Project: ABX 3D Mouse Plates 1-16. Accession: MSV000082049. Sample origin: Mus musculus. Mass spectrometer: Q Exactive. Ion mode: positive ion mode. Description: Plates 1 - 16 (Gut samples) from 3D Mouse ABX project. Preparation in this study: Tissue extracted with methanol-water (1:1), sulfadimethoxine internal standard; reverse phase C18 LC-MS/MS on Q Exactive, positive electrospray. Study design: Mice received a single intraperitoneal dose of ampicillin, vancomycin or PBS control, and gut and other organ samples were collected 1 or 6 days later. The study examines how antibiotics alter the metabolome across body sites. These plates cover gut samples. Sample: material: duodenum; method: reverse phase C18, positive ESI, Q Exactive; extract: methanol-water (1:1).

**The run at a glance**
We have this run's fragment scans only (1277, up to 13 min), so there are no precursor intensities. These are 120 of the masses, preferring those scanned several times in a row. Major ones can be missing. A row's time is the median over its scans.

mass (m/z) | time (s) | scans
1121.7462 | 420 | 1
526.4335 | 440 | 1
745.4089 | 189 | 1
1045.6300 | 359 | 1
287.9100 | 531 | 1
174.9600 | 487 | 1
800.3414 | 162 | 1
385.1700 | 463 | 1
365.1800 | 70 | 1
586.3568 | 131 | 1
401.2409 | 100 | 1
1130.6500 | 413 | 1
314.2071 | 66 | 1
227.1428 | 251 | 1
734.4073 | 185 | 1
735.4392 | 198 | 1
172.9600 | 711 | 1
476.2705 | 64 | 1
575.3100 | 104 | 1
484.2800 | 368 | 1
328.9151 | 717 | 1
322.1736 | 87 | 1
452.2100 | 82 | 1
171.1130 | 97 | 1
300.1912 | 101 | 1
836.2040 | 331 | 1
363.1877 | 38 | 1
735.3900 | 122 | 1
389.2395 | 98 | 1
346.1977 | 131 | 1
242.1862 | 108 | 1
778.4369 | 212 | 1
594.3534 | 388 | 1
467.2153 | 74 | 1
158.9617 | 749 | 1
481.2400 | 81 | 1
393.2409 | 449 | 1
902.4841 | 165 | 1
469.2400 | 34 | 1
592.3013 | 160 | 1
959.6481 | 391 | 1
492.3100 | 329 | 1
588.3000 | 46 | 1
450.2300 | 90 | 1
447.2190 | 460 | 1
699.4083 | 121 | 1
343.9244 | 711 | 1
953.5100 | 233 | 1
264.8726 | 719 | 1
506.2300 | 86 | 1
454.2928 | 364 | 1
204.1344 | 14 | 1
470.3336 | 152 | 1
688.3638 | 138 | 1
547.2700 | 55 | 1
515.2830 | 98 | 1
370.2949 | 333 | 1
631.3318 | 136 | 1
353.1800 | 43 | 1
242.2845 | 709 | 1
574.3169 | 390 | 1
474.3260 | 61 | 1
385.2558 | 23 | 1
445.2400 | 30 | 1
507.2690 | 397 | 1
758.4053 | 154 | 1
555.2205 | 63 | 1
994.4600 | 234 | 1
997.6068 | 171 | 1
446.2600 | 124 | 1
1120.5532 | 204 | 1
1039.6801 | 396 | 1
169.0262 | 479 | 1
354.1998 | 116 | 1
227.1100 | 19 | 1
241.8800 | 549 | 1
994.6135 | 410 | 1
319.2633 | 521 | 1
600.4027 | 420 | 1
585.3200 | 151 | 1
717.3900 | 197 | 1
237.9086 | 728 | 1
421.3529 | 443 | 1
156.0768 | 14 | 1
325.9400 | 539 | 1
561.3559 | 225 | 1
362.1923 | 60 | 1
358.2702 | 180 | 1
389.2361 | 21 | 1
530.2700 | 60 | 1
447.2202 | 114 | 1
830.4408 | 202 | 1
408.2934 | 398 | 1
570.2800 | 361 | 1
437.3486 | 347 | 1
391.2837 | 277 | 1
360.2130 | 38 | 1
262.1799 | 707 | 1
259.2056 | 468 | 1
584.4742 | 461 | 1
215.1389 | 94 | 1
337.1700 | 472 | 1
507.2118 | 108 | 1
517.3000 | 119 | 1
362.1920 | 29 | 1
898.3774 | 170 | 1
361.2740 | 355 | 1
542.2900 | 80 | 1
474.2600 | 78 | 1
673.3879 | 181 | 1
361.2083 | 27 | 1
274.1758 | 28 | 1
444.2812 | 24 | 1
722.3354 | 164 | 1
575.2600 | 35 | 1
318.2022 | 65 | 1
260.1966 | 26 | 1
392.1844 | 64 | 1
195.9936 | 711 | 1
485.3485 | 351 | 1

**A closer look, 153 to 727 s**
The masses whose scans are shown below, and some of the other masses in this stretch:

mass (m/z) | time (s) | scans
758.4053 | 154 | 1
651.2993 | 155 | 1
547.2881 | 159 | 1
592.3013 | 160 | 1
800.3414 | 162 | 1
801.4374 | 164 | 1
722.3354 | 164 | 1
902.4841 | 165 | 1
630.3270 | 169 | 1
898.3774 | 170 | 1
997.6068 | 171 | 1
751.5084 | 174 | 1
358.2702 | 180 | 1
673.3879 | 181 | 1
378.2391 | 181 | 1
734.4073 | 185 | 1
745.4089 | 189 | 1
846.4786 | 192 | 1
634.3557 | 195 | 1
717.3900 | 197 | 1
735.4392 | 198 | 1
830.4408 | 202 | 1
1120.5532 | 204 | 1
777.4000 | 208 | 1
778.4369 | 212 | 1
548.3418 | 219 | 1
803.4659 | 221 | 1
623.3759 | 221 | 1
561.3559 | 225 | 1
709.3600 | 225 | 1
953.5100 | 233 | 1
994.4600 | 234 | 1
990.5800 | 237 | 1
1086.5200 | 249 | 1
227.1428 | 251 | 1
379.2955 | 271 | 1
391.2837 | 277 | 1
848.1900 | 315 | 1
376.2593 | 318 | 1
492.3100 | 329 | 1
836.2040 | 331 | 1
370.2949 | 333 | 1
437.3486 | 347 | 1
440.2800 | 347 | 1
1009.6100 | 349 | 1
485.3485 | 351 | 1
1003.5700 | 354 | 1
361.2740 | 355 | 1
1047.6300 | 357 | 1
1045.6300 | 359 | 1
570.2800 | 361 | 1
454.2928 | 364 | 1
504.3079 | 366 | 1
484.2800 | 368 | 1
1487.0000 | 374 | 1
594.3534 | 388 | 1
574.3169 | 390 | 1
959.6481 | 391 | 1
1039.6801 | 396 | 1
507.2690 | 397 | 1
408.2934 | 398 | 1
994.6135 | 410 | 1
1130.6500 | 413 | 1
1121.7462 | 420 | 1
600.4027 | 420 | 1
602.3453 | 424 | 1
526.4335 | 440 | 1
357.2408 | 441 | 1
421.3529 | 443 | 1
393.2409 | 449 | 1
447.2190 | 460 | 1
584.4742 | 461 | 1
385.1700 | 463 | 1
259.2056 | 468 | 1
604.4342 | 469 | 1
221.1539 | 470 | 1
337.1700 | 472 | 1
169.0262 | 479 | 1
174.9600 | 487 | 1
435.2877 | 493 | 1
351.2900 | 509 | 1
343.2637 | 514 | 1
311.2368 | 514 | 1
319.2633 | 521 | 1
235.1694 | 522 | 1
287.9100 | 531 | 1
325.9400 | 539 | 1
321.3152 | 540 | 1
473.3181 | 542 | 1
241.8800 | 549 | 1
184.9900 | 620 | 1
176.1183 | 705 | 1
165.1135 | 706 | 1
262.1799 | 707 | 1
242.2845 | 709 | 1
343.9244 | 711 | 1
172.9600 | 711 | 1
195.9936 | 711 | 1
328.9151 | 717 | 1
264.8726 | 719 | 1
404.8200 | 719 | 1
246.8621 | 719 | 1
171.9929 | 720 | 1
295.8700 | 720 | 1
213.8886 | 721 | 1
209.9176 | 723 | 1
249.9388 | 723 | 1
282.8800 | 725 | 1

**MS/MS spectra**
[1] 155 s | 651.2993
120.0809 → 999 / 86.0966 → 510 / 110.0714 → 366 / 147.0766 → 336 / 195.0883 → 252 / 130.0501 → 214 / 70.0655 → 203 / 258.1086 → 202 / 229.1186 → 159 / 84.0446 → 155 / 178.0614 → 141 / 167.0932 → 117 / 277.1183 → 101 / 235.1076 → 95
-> Small ions: 147.0766 C5H11N2O3+, 130.0501 C5H8NO3+, 120.0809 C8H10N+, 110.0714 C5H8N3+, 86.0966 C5H12N+, 84.0446 C4H6NO+, 70.0655 C4H8N+.

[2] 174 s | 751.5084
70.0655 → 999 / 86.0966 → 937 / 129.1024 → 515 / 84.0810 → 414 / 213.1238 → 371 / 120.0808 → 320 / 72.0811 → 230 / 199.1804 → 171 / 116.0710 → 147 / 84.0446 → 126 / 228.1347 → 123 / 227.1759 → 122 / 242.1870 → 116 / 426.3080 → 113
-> Small ions: 120.0808 C8H10N+, 116.0710 C5H10NO2+, 86.0966 C5H12N+, 84.0810 C5H10N+, 84.0446 C4H6NO+, 72.0811 C4H10N+, 70.0655 C4H8N+.

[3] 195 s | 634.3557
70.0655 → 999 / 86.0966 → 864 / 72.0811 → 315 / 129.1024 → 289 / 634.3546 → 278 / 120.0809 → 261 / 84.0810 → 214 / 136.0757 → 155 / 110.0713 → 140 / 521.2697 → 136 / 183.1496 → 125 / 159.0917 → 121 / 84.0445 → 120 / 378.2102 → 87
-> Candidate ion formulas, none certain: C30H48N7O8+ 0.13. Small ions: 159.0917 C10H11N2+, 136.0757 C8H10NO+, 120.0809 C8H10N+, 110.0713 C5H8N3+, 86.0966 C5H12N+, 84.0810 C5H10N+, 84.0445 C4H6NO+, 72.0811 C4H10N+, 70.0655 C4H8N+.

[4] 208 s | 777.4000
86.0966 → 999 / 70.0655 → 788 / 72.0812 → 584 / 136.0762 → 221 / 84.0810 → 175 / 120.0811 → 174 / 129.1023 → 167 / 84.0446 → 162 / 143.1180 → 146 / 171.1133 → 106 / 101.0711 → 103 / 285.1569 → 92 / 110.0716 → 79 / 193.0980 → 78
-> Small ions: 171.1133 C8H15N2O2+, 143.1180 C7H15N2O+, 136.0762 C8H10NO+, 120.0811 C8H10N+, 110.0716 C5H8N3+, 101.0711 C4H9N2O+, 86.0966 C5H12N+, 84.0810 C5H10N+, 84.0446 C4H6NO+, 72.0812 C4H10N+, 70.0655 C4H8N+.

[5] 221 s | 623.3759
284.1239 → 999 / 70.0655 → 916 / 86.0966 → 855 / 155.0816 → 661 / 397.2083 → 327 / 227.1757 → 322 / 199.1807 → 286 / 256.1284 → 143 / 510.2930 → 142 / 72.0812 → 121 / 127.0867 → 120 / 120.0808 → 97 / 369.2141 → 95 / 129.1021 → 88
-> Best ion formula, uncertain: C30H51N6O8+. Another ion of the same compound would help confirm this. Confidence 0.68.
Annotated peaks: m/z 70.0655 C4H8N+; m/z 72.0812 C4H10N+; m/z 86.0966 C5H12N+; m/z 120.0808 C8H10N+; m/z 127.0867 C6H11N2O+; m/z 155.0816 C7H11N2O2+; m/z 199.1807 C11H23N2O+; m/z 227.1757 C12H23N2O2+; m/z 284.1239 C12H18N3O5+; m/z 369.2141 C17H29N4O5+; m/z 397.2083 C18H29N4O6+; m/z 510.2930 C24H40N5O7+

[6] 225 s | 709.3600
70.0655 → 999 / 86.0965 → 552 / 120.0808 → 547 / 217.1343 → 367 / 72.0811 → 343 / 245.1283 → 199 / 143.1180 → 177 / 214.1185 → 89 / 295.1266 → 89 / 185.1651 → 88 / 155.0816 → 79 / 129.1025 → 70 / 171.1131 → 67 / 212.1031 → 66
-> Candidate ion formulas, none certain: C41H49N4O7+ 0.09. Small ions: 171.1131 C8H15N2O2+, 155.0816 C7H11N2O2+, 143.1180 C7H15N2O+, 120.0808 C8H10N+, 86.0965 C5H12N+, 72.0811 C4H10N+, 70.0655 C4H8N+.

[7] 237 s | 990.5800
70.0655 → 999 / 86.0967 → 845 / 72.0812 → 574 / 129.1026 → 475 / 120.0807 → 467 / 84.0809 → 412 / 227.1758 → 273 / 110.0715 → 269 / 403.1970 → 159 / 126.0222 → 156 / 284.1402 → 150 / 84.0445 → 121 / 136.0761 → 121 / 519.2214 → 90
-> Small ions: 136.0761 C8H10NO+, 120.0807 C8H10N+, 110.0715 C5H8N3+, 86.0967 C5H12N+, 84.0809 C5H10N+, 84.0445 C4H6NO+, 72.0812 C4H10N+, 70.0655 C4H8N+.

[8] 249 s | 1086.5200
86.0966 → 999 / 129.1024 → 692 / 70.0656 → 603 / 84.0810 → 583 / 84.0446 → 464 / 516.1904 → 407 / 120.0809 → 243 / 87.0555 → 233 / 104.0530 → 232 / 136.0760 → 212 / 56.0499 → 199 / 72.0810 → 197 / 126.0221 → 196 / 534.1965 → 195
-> Small ions: 136.0760 C8H10NO+, 120.0809 C8H10N+, 87.0555 C3H7N2O+, 86.0966 C5H12N+, 84.0810 C5H10N+, 84.0446 C4H6NO+, 72.0810 C4H10N+, 70.0656 C4H8N+, 56.0499 C3H6N+.

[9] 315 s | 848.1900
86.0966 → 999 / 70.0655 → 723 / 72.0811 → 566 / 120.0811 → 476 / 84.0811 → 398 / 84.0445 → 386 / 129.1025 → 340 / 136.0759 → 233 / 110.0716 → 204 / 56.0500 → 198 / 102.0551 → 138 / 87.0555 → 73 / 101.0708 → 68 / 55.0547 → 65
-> Small ions: 136.0759 C8H10NO+, 120.0811 C8H10N+, 110.0716 C5H8N3+, 102.0551 C4H8NO2+, 101.0708 C4H9N2O+, 87.0555 C3H7N2O+, 86.0966 C5H12N+, 84.0811 C5H10N+, 84.0445 C4H6NO+, 72.0811 C4H10N+, 70.0655 C4H8N+, 56.0500 C3H6N+, 55.0547 C4H7+.

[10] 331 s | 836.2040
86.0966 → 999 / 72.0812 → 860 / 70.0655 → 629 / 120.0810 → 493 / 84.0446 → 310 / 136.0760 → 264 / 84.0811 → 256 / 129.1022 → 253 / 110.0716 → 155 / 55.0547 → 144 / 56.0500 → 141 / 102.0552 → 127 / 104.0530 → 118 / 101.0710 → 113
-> Small ions: 136.0760 C8H10NO+, 120.0810 C8H10N+, 110.0716 C5H8N3+, 102.0552 C4H8NO2+, 101.0710 C4H9N2O+, 86.0966 C5H12N+, 84.0811 C5H10N+, 84.0446 C4H6NO+, 72.0812 C4H10N+, 70.0655 C4H8N+, 56.0500 C3H6N+, 55.0547 C4H7+.

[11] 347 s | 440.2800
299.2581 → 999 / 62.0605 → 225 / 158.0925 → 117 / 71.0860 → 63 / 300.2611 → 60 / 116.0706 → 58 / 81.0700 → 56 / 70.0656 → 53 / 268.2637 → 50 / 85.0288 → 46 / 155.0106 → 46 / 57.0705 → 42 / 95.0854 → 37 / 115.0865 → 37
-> Small ions: 158.0925 C6H12N3O2+, 116.0706 C5H10NO2+, 81.0700 C6H9+, 71.0860 C5H11+, 70.0656 C4H8N+, 62.0605 C2H8NO+.

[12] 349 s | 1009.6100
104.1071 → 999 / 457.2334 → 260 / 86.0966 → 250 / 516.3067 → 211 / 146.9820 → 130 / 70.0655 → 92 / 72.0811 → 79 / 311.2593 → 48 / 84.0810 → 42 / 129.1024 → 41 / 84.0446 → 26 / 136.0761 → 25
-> Small ions: 104.1071 C5H14NO+, 86.0966 C5H12N+, 72.0811 C4H10N+, 70.0655 C4H8N+.

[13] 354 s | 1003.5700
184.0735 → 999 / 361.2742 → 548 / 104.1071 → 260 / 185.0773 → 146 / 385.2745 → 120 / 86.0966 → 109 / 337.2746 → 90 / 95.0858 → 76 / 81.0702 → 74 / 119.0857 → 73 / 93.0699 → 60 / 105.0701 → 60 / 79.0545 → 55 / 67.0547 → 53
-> Small ions: 119.0857 C9H11+, 105.0701 C8H9+, 104.1071 C5H14NO+, 95.0858 C7H11+, 93.0699 C7H9+, 86.0966 C5H12N+, 81.0702 C6H9+, 79.0545 C6H7+, 67.0547 C5H7+.

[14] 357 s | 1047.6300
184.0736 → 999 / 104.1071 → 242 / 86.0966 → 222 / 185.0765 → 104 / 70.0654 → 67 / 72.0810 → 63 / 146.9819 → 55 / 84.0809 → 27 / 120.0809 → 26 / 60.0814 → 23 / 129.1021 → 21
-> Small ions: 104.1071 C5H14NO+, 86.0966 C5H12N+, 72.0810 C4H10N+, 70.0654 C4H8N+.

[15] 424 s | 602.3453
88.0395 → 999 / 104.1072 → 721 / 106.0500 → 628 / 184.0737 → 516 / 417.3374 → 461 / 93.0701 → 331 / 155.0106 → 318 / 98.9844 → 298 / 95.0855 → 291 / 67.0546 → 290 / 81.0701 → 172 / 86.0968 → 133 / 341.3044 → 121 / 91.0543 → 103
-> Tentatively the lipid LPS 24:4 (C30H52NO9P, [M+H]+). A better scan would help confirm this. Confidence 0.57.
Annotated peaks: m/z 67.0546 C5H7+; m/z 81.0701 C6H9+; m/z 86.0968 C5H12N+; m/z 88.0395 C3H6NO2+; m/z 91.0543 C7H7+; m/z 93.0701 C7H9+; m/z 95.0855 C7H11+; m/z 98.9844 H4O4P+; m/z 104.1072 C5H14NO+; m/z 106.0500 C3H8NO3+; m/z 155.0106 C3H8O5P+; m/z 184.0737 C5H15NO4P+; m/z 341.3044 C21H41O3+; m/z 417.3374 C27H45O3+

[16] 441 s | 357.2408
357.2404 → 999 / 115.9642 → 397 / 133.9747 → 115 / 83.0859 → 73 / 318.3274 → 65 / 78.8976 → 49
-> Best ion formula, uncertain: C21H34NaO3+. Another ion of the same compound would help confirm this.

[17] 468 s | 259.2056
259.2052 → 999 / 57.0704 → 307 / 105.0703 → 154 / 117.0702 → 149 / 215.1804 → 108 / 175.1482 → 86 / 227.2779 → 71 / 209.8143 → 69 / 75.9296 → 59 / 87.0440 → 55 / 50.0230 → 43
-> [M+H-H2O]+ of C18H28O2; best candidate, uncertain: 5-(4-heptylphenyl)pentanoic acid, CCCCCCCc1ccc(CCCCC(=O)O)cc1. Confidence 0.55.
Chance of each structure for C18H28O2 [M+H-H2O]+: 5-(4-heptylphenyl)pentanoic acid, CCCCCCCc1ccc(CCCCC(=O)O)cc1: 0.55; 12-Phenyldodecanoic acid, O=C(O)CCCCCCCCCCCc1ccccc1: 0.03; 6-(4-hexylphenyl)hexanoic acid, CCCCCCc1ccc(CCCCCC(=O)O)cc1: 0.03; not listed: 0.39
Annotated peaks: m/z 57.0704 C4H9+; m/z 105.0703 C8H9+; m/z 117.0702 C9H9+; m/z 175.1482 C13H19+; m/z 215.1804 C16H23+; m/z 259.2052 precursor

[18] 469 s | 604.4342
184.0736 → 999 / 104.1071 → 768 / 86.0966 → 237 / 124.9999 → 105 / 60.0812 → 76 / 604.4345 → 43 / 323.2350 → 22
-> Level 3: LPC 24:2 | C32H62NO7P | [M+H]+.
Annotated peaks: m/z 60.0812 C3H10N+; m/z 86.0966 C5H12N+; m/z 104.1071 C5H14NO+; m/z 124.9999 C2H6O4P+; m/z 184.0736 C5H15NO4P+; m/z 604.4345 precursor

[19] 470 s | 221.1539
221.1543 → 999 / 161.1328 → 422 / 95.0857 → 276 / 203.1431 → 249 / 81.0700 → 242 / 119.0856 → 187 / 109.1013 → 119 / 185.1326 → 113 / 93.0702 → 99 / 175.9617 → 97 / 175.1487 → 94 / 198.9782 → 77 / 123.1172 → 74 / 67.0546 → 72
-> C14H21O2+; most likely C14H20O2 as [M+H]+. No structure assigned. Confidence 0.71.
Annotated peaks: m/z 67.0546 C5H7+; m/z 81.0700 C6H9+; m/z 93.0702 C7H9+; m/z 95.0857 C7H11+; m/z 109.1013 C8H13+; m/z 119.0856 C9H11+; m/z 123.1172 C9H15+; m/z 161.1328 C12H17+; m/z 175.1487 C13H19+; m/z 185.1326 C14H17+; m/z 203.1431 C14H19O+; m/z 221.1543 precursor

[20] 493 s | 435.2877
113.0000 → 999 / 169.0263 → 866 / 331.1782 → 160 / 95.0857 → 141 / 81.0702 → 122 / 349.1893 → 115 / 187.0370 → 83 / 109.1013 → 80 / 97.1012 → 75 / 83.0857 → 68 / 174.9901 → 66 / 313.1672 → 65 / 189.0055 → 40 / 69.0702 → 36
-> C22H44O6P+; most likely C22H43O6P as [M+H]+. No structure assigned. Confidence 0.96.
Chance of each structure for C22H43O6P [M+H]+: CCCCCCCCC=CCCCCCCC=COCC(O)COP(=O)(O)OC (in silico): 0.15; not listed: 0.85
Annotated peaks: m/z 81.0702 C6H9+; m/z 83.0857 C6H11+; m/z 95.0857 C7H11+; m/z 97.1012 C7H13+; m/z 109.1013 C8H13+; m/z 113.0000 CH6O4P+; m/z 169.0263 C4H10O5P+; m/z 187.0370 C4H12O6P+

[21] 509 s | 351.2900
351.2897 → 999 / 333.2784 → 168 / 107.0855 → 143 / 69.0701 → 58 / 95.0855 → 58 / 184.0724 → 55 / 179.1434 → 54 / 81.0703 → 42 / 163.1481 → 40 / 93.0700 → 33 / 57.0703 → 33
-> Precursor ion composition C22H39O3+; no structure assigned.
Annotated peaks: m/z 57.0703 C4H9+; m/z 69.0701 C5H9+; m/z 81.0703 C6H9+; m/z 93.0700 C7H9+; m/z 95.0855 C7H11+; m/z 107.0855 C8H11+; m/z 163.1481 C12H19+; m/z 179.1434 C12H19O+; m/z 333.2784 C22H37O2+; m/z 351.2897 precursor

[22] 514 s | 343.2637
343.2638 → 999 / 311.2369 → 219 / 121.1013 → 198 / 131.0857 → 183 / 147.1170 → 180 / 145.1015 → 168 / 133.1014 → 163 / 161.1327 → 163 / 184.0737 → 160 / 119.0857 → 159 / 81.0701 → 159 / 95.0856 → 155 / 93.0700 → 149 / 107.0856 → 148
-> Formula C23H34O2 ([M+H]+), rings plus double bonds: 7. No structure assigned.
Annotated peaks: m/z 81.0701 C6H9+; m/z 93.0700 C7H9+; m/z 95.0856 C7H11+; m/z 107.0856 C8H11+; m/z 119.0857 C9H11+; m/z 121.1013 C9H13+; m/z 131.0857 C10H11+; m/z 133.1014 C10H13+; m/z 145.1015 C11H13+; m/z 147.1170 C11H15+; m/z 161.1327 C12H17+; m/z 311.2369 C22H31O+; m/z 343.2638 precursor

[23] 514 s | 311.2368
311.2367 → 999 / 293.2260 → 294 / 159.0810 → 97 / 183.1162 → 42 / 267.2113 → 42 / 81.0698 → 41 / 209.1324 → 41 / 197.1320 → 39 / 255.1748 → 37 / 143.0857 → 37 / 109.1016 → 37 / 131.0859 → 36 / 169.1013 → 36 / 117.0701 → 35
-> The ion is C22H31O+. Possibly formed in the source. Confidence 0.99.
Annotated peaks: m/z 81.0698 C6H9+; m/z 109.1016 C8H13+; m/z 117.0701 C9H9+; m/z 131.0859 C10H11+; m/z 143.0857 C11H11+; m/z 159.0810 C11H11O+; m/z 169.1013 C13H13+; m/z 183.1162 C14H15+; m/z 197.1320 C15H17+; m/z 209.1324 C16H17+; m/z 255.1748 C18H23O+; m/z 267.2113 C20H27+; m/z 293.2260 C22H29+; m/z 311.2367 precursor

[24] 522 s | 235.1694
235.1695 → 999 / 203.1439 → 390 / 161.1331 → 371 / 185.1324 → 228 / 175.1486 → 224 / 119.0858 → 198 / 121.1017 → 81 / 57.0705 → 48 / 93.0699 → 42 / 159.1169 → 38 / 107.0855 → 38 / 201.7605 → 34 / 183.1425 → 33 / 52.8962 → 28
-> The ion is C15H23O2+. Confidence 1.00.
Annotated peaks: m/z 57.0705 C4H9+; m/z 93.0699 C7H9+; m/z 107.0855 C8H11+; m/z 119.0858 C9H11+; m/z 121.1017 C9H13+; m/z 159.1169 C12H15+; m/z 161.1331 C12H17+; m/z 175.1486 C13H19+; m/z 185.1324 C14H17+; m/z 203.1439 C14H19O+; m/z 235.1695 precursor

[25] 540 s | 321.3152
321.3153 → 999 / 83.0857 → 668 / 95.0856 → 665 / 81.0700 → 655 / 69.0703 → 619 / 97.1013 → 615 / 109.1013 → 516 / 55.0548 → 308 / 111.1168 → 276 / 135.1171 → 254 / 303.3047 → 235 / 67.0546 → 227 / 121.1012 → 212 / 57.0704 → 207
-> The ion is C22H41O+. Confidence 1.00. Likely class: Fatty Acyls.
Annotated peaks: m/z 55.0548 C4H7+; m/z 57.0704 C4H9+; m/z 67.0546 C5H7+; m/z 69.0703 C5H9+; m/z 81.0700 C6H9+; m/z 83.0857 C6H11+; m/z 95.0856 C7H11+; m/z 97.1013 C7H13+; m/z 109.1013 C8H13+; m/z 111.1168 C8H15+; m/z 121.1012 C9H13+; m/z 135.1171 C10H15+; m/z 303.3047 C22H39+; m/z 321.3153 precursor

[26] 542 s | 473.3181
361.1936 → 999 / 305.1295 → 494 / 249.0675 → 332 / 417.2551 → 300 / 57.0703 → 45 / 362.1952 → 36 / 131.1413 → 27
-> C29H46O3P+; most likely C29H45O3P as [M+H]+. No structure assigned. Confidence 0.93. Likely class: Benzene and substituted derivatives.
Chance of each structure for C29H45O3P [M+H]+: CC(C)(C)c1ccc(OP(C)(=O)Oc2ccc(C(C)(C)C)cc2C(C)(C)C)c(C(C)(C)C)c1: 0.25; bis(2,4-ditert-butylphenyl) methyl phosphite, COP(Oc1ccc(C(C)(C)C)cc1C(C)(C)C)Oc1ccc(C(C)(C)C)cc1C(C)(C)C: 0.14; Cc1cc(C(C)(C)C)c(OP(O)Oc2ccc(C(C)(C)C)cc2C(C)(C)C)c(C(C)(C)C)c1: 0.11; not listed: 0.50
Annotated peaks: m/z 57.0703 C4H9+; m/z 249.0675 C13H14O3P+; m/z 305.1295 C17H22O3P+; m/z 361.1936 C21H30O3P+; m/z 417.2551 C25H38O3P+

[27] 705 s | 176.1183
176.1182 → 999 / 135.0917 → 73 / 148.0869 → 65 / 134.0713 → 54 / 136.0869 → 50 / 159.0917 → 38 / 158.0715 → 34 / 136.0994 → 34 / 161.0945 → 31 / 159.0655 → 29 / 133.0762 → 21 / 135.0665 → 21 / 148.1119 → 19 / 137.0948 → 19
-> The ion is C10H14N3+. Confidence 0.99.
Annotated peaks: m/z 133.0762 C8H9N2+; m/z 134.0713 C7H8N3+; m/z 135.0917 C8H11N2+; m/z 136.0869 C7H10N3+; m/z 136.0994 C8H12N2+•; m/z 137.0948 C7H11N3+•; m/z 148.0869 C8H10N3+; m/z 159.0917 C10H11N2+; m/z 161.0945 C9H11N3+•; m/z 176.1182 precursor

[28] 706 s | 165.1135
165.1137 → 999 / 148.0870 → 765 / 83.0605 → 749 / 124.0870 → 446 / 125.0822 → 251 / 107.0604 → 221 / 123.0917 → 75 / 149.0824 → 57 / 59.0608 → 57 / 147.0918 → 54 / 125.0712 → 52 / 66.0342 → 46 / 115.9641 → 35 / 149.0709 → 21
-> The ion is C8H13N4+. Confidence 1.00.
Annotated peaks: m/z 59.0608 C2H7N2+; m/z 66.0342 C4H4N+; m/z 83.0605 C4H7N2+; m/z 107.0604 C6H7N2+; m/z 123.0917 C7H11N2+; m/z 124.0870 C6H10N3+; m/z 125.0822 C5H9N4+; m/z 148.0870 C8H10N3+; m/z 149.0824 C7H9N4+; m/z 165.1137 precursor

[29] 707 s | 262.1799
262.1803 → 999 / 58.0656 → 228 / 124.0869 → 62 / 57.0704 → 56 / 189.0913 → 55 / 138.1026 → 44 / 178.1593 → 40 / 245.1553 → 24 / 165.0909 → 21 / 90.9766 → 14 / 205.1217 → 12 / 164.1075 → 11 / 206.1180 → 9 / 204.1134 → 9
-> The ion is C16H24NO2+. Confidence 1.00.
Annotated peaks: m/z 57.0704 C4H9+; m/z 58.0656 C3H8N+; m/z 164.1075 C10H14NO+; m/z 165.0909 C10H13O2+; m/z 178.1593 C12H20N+; m/z 189.0913 C12H13O2+; m/z 205.1217 C13H17O2+; m/z 206.1180 C12H16NO2+; m/z 262.1803 precursor

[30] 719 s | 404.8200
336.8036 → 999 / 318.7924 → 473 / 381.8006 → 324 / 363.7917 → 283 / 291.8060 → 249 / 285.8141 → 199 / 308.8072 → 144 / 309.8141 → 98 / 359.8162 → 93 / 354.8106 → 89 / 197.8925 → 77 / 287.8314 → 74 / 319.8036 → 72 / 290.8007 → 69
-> Likely inorganic or metal-containing ion. Confidence 0.80.

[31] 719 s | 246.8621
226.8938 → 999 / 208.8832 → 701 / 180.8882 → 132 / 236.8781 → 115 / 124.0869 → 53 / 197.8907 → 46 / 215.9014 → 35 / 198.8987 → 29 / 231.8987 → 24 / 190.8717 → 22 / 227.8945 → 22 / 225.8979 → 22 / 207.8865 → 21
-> Likely inorganic or metal-containing ion. Confidence 0.80.

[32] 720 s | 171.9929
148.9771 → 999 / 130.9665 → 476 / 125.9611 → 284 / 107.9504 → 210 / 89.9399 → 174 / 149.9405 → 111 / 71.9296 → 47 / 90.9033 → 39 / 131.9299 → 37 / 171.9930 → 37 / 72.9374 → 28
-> Likely inorganic or metal-containing ion. Confidence 0.80.

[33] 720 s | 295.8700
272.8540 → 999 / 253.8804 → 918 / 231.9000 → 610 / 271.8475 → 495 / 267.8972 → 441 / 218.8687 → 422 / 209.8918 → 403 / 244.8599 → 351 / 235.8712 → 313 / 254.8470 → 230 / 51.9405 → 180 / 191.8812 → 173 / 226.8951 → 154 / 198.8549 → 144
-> Likely inorganic or metal-containing ion. Confidence 0.80.

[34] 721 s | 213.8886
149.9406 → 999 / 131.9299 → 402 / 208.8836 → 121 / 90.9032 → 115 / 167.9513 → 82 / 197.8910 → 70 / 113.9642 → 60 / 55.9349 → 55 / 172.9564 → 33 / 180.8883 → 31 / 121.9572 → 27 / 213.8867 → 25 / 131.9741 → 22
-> Likely inorganic or metal-containing ion. Confidence 0.80.

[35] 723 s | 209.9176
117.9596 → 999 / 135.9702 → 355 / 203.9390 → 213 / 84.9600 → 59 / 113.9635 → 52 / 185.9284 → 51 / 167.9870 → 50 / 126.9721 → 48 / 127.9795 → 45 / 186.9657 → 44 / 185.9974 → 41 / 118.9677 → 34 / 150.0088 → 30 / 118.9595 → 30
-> Likely inorganic or metal-containing ion. Confidence 0.80.

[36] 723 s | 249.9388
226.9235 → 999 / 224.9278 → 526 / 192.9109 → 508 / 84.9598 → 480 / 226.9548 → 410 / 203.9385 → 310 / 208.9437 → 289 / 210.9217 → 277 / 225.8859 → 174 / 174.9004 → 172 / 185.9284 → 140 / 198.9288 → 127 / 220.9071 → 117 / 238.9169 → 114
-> Likely inorganic or metal-containing ion. Confidence 0.80.

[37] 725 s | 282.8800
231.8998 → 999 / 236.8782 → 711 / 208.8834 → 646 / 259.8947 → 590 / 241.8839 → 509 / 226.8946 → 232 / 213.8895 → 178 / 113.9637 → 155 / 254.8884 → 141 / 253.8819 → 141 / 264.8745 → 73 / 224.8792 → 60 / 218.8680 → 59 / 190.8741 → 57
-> Likely inorganic or metal-containing ion. Confidence 0.80.

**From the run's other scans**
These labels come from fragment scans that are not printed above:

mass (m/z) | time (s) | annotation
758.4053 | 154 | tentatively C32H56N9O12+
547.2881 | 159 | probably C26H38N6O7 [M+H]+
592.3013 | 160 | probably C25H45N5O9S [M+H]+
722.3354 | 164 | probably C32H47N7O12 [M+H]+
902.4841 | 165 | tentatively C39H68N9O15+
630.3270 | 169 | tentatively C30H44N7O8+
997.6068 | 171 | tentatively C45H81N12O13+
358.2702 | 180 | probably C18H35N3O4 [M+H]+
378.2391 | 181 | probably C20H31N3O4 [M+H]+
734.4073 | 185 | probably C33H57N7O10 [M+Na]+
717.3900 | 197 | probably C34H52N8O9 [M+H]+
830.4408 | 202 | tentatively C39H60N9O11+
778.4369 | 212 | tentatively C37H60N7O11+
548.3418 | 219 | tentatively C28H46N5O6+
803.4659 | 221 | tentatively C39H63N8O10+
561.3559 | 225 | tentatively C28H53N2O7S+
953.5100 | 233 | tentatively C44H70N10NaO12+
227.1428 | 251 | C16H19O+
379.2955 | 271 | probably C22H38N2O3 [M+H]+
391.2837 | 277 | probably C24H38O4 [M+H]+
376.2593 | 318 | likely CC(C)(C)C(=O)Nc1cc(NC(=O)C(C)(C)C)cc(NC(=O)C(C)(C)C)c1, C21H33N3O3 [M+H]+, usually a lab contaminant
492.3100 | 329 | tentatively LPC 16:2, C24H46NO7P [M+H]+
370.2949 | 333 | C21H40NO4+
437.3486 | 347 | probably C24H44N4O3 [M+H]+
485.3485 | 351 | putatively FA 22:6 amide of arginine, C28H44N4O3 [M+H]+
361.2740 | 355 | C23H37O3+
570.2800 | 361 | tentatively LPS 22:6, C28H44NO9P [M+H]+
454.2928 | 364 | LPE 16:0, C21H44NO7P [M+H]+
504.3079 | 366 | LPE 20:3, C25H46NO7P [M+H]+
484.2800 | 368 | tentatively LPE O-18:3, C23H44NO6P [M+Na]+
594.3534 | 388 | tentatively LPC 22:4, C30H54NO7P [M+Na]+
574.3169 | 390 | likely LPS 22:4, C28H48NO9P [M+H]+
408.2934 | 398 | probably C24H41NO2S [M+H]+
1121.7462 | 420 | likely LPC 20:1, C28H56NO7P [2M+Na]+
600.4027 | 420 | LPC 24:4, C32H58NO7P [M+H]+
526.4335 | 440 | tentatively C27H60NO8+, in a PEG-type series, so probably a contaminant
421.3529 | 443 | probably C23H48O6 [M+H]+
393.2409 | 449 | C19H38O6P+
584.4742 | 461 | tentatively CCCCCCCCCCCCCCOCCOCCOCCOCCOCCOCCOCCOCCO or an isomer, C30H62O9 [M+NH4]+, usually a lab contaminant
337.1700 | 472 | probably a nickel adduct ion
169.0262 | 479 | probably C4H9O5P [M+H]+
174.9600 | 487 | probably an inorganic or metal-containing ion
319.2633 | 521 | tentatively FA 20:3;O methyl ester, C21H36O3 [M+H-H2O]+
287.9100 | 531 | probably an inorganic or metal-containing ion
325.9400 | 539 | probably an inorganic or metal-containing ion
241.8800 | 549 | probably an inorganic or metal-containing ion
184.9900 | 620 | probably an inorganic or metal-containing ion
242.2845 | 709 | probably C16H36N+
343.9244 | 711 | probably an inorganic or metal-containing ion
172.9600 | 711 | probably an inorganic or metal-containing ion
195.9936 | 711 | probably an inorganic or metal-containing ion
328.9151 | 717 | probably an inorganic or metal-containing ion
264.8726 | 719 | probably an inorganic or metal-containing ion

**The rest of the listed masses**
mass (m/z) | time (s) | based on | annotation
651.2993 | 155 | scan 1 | not assigned
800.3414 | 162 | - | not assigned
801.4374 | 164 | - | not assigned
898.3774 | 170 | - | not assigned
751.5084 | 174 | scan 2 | not assigned
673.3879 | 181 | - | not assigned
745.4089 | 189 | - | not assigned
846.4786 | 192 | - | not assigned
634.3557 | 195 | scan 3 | not assigned
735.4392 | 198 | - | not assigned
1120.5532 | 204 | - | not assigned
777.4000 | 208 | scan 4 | not assigned
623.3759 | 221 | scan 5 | tentatively C30H51N6O8+
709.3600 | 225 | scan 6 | not assigned
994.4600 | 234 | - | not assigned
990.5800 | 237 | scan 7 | not assigned
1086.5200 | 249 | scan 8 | not assigned
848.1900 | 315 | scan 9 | not assigned
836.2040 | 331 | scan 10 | not assigned
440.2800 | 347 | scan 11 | not assigned
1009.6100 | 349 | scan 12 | not assigned
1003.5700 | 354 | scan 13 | not assigned
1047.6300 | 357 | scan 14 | not assigned
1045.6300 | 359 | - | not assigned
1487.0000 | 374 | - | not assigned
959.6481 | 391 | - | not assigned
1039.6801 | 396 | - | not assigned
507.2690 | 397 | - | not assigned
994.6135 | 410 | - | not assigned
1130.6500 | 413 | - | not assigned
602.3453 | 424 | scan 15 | tentatively LPS 24:4, C30H52NO9P [M+H]+
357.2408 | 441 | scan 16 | tentatively C21H34NaO3+
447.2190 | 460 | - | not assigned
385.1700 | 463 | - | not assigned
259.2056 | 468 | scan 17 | tentatively 5-(4-heptylphenyl)pentanoic acid, C18H28O2 [M+H-H2O]+
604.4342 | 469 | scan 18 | LPC 24:2, C32H62NO7P [M+H]+
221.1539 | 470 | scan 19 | probably C14H20O2 [M+H]+
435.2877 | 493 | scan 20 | probably C22H43O6P [M+H]+
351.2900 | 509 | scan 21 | C22H39O3+
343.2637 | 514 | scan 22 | probably C23H34O2 [M+H]+
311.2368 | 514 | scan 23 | C22H31O+
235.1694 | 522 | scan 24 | C15H23O2+
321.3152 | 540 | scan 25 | C22H41O+
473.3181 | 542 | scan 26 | probably C29H45O3P [M+H]+
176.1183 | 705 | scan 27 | C10H14N3+
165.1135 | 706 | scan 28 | C8H13N4+
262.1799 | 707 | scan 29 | C16H24NO2+
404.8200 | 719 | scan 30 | probably an inorganic or metal-containing ion
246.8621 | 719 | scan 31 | probably an inorganic or metal-containing ion
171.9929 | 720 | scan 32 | probably an inorganic or metal-containing ion
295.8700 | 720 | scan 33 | probably an inorganic or metal-containing ion
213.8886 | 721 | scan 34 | probably an inorganic or metal-containing ion
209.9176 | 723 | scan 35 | probably an inorganic or metal-containing ion
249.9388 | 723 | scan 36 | probably an inorganic or metal-containing ion
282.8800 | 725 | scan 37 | probably an inorganic or metal-containing ion